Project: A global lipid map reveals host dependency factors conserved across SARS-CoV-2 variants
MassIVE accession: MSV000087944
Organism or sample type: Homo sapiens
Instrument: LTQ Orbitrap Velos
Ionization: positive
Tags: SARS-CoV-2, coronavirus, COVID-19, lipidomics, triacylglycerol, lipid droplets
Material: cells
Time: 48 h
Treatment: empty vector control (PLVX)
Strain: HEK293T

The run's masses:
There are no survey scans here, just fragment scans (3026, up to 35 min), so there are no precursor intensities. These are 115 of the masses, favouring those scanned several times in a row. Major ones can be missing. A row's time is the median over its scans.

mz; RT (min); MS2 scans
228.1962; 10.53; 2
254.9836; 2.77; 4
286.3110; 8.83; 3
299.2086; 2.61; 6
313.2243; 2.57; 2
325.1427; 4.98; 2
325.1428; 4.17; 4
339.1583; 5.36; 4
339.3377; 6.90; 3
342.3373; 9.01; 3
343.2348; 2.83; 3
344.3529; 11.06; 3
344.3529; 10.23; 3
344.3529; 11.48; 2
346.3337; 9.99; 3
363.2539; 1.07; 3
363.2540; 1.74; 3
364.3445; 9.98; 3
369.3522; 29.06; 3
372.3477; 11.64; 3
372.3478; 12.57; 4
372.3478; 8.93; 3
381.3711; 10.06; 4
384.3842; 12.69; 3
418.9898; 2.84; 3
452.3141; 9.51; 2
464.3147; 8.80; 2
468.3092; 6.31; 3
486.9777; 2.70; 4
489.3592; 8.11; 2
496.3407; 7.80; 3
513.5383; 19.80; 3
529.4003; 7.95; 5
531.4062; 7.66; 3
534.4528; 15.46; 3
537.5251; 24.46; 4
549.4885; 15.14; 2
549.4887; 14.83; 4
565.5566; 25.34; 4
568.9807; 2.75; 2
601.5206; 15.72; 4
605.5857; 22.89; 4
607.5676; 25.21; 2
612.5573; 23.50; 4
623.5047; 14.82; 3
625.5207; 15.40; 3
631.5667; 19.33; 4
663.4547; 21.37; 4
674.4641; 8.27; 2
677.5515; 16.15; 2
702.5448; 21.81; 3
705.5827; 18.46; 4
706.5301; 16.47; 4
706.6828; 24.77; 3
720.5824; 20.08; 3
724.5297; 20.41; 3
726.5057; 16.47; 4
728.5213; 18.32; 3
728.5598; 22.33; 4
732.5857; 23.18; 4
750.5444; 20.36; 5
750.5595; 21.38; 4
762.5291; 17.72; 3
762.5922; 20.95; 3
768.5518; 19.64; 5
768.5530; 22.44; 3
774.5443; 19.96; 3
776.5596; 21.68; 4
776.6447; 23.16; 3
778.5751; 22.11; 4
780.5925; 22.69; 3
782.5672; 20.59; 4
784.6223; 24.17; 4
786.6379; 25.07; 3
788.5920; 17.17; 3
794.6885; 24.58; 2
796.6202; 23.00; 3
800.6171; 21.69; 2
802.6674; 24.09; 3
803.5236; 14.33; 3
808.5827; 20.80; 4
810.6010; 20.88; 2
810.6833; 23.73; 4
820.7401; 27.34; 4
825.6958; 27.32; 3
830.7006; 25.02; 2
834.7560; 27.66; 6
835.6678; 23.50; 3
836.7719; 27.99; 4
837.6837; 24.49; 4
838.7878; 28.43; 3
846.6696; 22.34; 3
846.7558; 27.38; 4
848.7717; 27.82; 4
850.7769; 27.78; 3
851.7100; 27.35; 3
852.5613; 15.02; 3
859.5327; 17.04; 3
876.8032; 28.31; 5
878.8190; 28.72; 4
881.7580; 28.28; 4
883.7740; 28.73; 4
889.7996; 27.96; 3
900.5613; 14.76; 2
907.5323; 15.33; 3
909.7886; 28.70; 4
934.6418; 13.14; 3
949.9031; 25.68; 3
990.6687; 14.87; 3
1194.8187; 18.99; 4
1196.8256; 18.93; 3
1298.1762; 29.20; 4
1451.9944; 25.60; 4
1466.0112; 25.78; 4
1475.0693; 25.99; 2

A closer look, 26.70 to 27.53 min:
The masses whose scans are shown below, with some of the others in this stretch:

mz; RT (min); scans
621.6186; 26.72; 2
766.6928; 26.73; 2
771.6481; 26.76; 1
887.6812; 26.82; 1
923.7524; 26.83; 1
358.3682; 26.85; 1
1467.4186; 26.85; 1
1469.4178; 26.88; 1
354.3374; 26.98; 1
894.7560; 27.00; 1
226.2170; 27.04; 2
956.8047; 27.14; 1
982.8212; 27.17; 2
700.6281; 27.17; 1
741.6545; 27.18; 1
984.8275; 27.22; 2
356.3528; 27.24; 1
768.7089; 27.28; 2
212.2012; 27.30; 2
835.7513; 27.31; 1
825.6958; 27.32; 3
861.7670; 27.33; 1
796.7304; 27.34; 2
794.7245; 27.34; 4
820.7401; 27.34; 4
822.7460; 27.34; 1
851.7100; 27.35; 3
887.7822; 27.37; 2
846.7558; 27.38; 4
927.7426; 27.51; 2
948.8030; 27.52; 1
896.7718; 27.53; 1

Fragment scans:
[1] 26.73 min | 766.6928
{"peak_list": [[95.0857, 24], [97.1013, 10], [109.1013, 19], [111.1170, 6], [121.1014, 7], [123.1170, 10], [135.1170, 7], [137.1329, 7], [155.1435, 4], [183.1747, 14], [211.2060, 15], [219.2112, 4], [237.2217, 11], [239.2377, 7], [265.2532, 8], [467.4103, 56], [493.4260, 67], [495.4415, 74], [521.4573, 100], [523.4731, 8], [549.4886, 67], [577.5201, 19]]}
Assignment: [M+NH4]+ of TG 44:1, C47H88O6 (rule-based lipid annotation). Sum composition; the individual chains are not resolved.
Fragment ions: 577.5201 C37H69O4+; 549.4886 C35H65O4+; 523.4731 C33H63O4+; 521.4573 C33H61O4+; 495.4415 C31H59O4+; 493.4260 C31H57O4+; 467.4103 C29H55O4+; 265.2532 C18H33O+; 239.2377 C16H31O+; 237.2217 C16H29O+; 219.2112 C16H27+; 211.2060 C14H27O+; 183.1747 C12H23O+; 137.1329 C10H17+; 135.1170 C10H15+; 123.1170 C9H15+; 121.1014 C9H13+; 111.1170 C8H15+; 109.1013 C8H13+; 97.1013 C7H13+; 95.0857 C7H11+

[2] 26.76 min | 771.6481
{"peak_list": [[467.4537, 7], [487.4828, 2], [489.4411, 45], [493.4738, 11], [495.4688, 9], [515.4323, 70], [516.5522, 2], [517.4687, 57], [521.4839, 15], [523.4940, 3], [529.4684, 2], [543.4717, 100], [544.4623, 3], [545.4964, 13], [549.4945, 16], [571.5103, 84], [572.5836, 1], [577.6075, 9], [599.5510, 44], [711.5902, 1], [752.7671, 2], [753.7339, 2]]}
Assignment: Appears at about the same time as scan 1, and together they fit one molecule, C47H88O6, as [M+NH4]+ there and [M+Na]+ here. So this ion is probably C47H88NaO6+.

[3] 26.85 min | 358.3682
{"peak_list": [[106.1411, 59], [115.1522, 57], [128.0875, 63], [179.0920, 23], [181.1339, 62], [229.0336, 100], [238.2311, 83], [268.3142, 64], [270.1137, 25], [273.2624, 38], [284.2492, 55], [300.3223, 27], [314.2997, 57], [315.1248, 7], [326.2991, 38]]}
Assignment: Ion formula C22H48NO2+; adduct and structure open. A better scan would help confirm this. Much of the strong signal is not assigned to this ion.

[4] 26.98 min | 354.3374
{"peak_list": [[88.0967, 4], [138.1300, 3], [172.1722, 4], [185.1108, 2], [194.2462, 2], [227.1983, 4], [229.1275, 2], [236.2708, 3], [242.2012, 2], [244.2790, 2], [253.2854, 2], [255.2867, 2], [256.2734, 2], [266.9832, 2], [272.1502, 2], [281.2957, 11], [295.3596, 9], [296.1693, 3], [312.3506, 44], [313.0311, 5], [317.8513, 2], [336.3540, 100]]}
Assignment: Ion formula C22H44NO2+; adduct and structure open. A better scan would help confirm this. Much of the strong signal is not assigned to this ion.

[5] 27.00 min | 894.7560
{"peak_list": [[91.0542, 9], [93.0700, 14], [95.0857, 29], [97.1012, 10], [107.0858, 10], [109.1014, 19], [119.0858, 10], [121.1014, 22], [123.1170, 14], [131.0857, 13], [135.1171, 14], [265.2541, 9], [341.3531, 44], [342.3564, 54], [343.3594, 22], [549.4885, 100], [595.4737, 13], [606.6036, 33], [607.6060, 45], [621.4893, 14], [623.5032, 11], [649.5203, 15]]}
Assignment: Ion formula C57H100NO6+; adduct and structure open. (p = 1.00). Likely class: Glycerolipids.
Fragment ions: 649.5203 C43H69O4+; 623.5032 C41H67O4+; 621.4893 C41H65O4+; 607.6060 C43H77N+•; 595.4737 C39H63O4+; 549.4885 C35H65O4+; 265.2541 C18H33O+; 135.1171 C10H15+; 131.0857 C10H11+; 123.1170 C9H15+; 121.1014 C9H13+; 119.0858 C9H11+; 109.1014 C8H13+; 107.0858 C8H11+; 97.1012 C7H13+; 95.0857 C7H11+; 93.0700 C7H9+; 91.0542 C7H7+

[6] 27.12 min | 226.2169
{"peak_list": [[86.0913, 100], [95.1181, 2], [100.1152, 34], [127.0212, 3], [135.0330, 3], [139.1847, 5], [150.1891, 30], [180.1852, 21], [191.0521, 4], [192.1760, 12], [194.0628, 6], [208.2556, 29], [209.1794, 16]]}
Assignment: Best ion formula, uncertain: C14H28NO+. A better scan would help confirm this. Much of the strong signal is not assigned to this ion.

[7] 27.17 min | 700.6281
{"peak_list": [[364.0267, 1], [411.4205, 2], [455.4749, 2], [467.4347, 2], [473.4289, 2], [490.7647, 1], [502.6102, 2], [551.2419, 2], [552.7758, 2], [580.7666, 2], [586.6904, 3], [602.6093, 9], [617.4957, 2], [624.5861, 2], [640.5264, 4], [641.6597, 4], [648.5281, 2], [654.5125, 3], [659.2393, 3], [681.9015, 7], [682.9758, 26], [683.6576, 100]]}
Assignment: Best ion formula, uncertain: C42H86NO4S+. This ion alone may not settle the call. Much of the strong signal is not assigned to this ion.

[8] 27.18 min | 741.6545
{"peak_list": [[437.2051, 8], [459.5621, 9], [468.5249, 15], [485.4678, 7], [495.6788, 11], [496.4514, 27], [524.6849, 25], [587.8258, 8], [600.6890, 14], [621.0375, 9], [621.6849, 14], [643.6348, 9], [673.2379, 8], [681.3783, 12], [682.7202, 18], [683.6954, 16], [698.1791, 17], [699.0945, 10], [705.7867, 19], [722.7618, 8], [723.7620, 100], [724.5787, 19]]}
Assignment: Best ion formula, uncertain: C44H89N2O4S+. This ion alone may not settle the call.

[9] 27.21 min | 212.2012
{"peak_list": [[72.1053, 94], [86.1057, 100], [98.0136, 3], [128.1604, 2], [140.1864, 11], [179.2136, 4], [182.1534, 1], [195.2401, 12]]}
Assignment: Best ion formula, uncertain: C13H26NO+. Much of the strong signal is not assigned to this ion.

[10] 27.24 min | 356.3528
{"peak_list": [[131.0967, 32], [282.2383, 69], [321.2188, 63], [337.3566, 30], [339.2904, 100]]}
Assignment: Best ion formula, uncertain: C22H46NO2+. Much of the strong signal is not assigned to this ion.

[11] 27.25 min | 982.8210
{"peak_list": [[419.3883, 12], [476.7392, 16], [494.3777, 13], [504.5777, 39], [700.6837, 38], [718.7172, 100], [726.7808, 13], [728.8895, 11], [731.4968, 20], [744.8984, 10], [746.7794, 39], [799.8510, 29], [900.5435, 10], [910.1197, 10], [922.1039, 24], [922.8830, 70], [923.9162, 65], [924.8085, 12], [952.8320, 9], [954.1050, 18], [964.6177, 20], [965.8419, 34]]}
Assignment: Ion formula C58H113NO8P+; adduct and structure open. This ion alone may not settle the call.

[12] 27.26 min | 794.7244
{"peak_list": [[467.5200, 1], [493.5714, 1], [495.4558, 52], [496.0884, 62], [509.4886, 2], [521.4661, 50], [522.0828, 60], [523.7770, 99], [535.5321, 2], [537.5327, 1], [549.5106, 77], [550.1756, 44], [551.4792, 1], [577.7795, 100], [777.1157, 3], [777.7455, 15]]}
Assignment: Best ion formula, uncertain: C49H96NO6+. Much of the strong signal is not assigned to this ion.

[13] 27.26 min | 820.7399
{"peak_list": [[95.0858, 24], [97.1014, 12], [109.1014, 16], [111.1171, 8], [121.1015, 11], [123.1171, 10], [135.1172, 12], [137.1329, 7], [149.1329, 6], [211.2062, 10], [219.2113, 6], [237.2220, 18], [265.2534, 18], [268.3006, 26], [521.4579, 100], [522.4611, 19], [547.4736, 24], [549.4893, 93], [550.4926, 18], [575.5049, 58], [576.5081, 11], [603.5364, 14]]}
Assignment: Ion formula C51H98NO6+; adduct and structure open. (p = 0.99). Likely class: Glycerolipids.
Fragment ions: 603.5364 C39H71O4+; 575.5049 C37H67O4+; 549.4893 C35H65O4+; 547.4736 C35H63O4+; 521.4579 C33H61O4+; 268.3006 C18H38N+; 265.2534 C18H33O+; 237.2220 C16H29O+; 219.2113 C16H27+; 211.2062 C14H27O+; 149.1329 C11H17+; 137.1329 C10H17+; 135.1172 C10H15+; 123.1171 C9H15+; 121.1015 C9H13+; 111.1171 C8H15+; 109.1014 C8H13+; 97.1014 C7H13+; 95.0858 C7H11+

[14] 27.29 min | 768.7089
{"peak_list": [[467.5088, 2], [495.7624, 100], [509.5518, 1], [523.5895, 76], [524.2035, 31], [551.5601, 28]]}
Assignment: Best ion formula, uncertain: C47H94NO6+. A better scan would help confirm this. Much of the strong signal is not assigned to this ion.

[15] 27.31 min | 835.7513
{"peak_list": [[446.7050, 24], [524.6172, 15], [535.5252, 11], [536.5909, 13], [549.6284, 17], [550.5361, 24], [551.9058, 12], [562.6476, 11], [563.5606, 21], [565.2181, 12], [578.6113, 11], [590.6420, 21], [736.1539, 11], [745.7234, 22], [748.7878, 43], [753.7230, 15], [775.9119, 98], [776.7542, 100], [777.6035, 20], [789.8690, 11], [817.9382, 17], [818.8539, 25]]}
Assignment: Best ion formula, uncertain: C51H99N2O6+. This ion alone may not settle the call.

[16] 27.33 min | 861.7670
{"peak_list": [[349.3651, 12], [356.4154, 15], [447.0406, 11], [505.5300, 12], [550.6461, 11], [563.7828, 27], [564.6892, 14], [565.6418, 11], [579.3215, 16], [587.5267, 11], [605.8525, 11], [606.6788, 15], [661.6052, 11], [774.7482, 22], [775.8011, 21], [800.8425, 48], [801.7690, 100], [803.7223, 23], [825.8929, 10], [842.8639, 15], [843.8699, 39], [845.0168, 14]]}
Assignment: Best ion formula, uncertain: C53H101N2O6+. This ion alone may not settle the call.

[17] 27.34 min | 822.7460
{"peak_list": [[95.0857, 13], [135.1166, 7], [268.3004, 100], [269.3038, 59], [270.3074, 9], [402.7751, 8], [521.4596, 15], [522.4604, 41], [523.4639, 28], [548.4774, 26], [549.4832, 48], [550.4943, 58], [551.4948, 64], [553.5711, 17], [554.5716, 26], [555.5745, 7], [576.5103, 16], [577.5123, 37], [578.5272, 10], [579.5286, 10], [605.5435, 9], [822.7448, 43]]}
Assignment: Best ion formula, uncertain: C51H98NO6+. The selected precursor is its M+2 isotope peak.

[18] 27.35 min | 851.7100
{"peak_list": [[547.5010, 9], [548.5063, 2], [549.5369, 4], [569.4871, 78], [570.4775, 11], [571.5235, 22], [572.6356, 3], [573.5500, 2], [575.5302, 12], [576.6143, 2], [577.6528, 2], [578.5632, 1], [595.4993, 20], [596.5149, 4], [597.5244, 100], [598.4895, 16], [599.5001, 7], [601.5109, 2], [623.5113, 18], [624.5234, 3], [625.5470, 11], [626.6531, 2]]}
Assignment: Ion formula C53H96NaO6+; adduct and structure open. A better scan would help confirm this.

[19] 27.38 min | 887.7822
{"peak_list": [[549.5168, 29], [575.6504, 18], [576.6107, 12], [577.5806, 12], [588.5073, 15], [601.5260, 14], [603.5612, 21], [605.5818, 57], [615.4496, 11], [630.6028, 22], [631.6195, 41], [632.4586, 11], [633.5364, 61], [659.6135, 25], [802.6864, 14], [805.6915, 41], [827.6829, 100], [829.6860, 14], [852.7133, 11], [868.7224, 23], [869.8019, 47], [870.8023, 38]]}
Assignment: Best ion formula, uncertain: C55H103N2O6+. This ion alone may not settle the call.

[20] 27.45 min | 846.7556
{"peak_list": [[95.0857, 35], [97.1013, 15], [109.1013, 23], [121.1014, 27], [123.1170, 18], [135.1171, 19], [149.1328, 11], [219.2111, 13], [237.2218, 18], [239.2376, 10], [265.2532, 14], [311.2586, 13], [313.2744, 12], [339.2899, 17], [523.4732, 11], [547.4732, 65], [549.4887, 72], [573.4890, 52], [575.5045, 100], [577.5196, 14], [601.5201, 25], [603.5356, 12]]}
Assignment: Level 3: TG 50:3 | C53H96O6 | [M+NH4]+. Only the total of carbons and double bonds is known.
Fragment ions: 603.5356 C39H71O4+; 601.5201 C39H69O4+; 577.5196 C37H69O4+; 575.5045 C37H67O4+; 573.4890 C37H65O4+; 549.4887 C35H65O4+; 547.4732 C35H63O4+; 523.4732 C33H63O4+; 339.2899 C21H39O3+; 313.2744 C19H37O3+; 311.2586 C19H35O3+; 265.2532 C18H33O+; 239.2376 C16H31O+; 237.2218 C16H29O+; 219.2111 C16H27+; 149.1328 C11H17+; 135.1171 C10H15+; 123.1170 C9H15+; 121.1014 C9H13+; 109.1013 C8H13+; 97.1013 C7H13+; 95.0857 C7H11+

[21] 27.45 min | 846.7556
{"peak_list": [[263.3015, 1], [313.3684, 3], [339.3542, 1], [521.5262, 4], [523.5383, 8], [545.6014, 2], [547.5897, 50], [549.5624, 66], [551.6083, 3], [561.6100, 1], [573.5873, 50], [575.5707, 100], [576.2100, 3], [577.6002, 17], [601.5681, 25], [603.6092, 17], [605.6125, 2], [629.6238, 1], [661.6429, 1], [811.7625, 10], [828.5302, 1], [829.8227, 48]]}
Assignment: Best ion formula, uncertain: C53H100NO6+.

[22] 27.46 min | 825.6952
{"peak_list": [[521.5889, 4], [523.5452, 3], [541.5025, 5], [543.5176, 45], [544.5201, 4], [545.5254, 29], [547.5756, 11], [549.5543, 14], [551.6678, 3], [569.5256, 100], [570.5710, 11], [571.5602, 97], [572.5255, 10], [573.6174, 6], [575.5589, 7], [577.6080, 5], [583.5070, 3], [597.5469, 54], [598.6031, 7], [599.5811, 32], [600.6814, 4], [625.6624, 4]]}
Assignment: Ion formula C51H94NaO6+; adduct and structure open. A better scan would help confirm this.

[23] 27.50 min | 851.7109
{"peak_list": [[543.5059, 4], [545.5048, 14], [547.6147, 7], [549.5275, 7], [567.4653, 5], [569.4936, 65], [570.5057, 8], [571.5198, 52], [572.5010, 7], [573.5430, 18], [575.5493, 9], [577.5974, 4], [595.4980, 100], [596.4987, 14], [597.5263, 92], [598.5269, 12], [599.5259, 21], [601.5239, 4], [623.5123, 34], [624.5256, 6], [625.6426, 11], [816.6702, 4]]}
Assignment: Comes out with scan 20, and together they fit one molecule, C53H96O6, as [M+NH4]+ there and [M+Na]+ here. So this ion is probably C53H96NaO6+.

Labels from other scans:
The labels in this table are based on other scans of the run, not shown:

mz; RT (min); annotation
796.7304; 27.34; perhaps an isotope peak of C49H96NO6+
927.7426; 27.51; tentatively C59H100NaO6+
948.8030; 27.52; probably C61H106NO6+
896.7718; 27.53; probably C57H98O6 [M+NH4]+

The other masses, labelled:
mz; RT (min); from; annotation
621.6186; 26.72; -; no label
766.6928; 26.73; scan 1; TG 44:1, C47H88O6 [M+NH4]+
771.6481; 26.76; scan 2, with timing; probably [M+Na]+ of the molecule that gives 766.6928 (TG 44:1)
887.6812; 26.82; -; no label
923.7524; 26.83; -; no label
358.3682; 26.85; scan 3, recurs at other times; probably C22H48NO2+ (the spectrum may be mixed) (perhaps background, or a peak's tail)
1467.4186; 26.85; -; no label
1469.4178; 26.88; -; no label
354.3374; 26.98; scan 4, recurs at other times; probably C22H44NO2+ (the spectrum may be mixed) (perhaps background, or a peak's tail)
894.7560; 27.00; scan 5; C57H100NO6+
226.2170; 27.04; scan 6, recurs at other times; tentatively C14H28NO+ (the spectrum may be mixed) (perhaps background, or a peak's tail)
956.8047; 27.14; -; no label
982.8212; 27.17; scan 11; probably C58H113NO8P+
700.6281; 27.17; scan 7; tentatively C42H86NO4S+ (the spectrum may be mixed)
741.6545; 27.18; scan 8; tentatively C44H89N2O4S+
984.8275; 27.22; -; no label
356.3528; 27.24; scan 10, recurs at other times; tentatively C22H46NO2+ (the spectrum may be mixed) (perhaps background, or a peak's tail)
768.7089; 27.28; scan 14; tentatively C47H94NO6+ (the spectrum may be mixed)
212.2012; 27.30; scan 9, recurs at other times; tentatively C13H26NO+ (the spectrum may be mixed) (perhaps background, or a peak's tail)
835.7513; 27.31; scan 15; tentatively C51H99N2O6+
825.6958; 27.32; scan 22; probably C51H94NaO6+
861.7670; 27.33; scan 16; tentatively C53H101N2O6+
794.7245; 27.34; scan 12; tentatively C49H96NO6+ (the spectrum may be mixed)
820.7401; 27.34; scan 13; C51H98NO6+
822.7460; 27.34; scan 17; perhaps an isotope peak of C51H98NO6+
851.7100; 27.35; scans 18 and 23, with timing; probably [M+Na]+ of the molecule that gives 846.7558 (TG 50:3)
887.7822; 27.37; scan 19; tentatively C55H103N2O6+
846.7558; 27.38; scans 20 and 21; TG 50:3, C53H96O6 [M+NH4]+

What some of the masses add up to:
- At 26.73 min, 2 masses probably come from one molecule, TG 44:1 (C47H88O6): 766.6928 [M+NH4]+ and 771.6481 [M+Na]+.
- At 27.38 min, 2 masses probably come from one molecule, TG 50:3 (C53H96O6): 846.7558 [M+NH4]+ and 851.7100 [M+Na]+.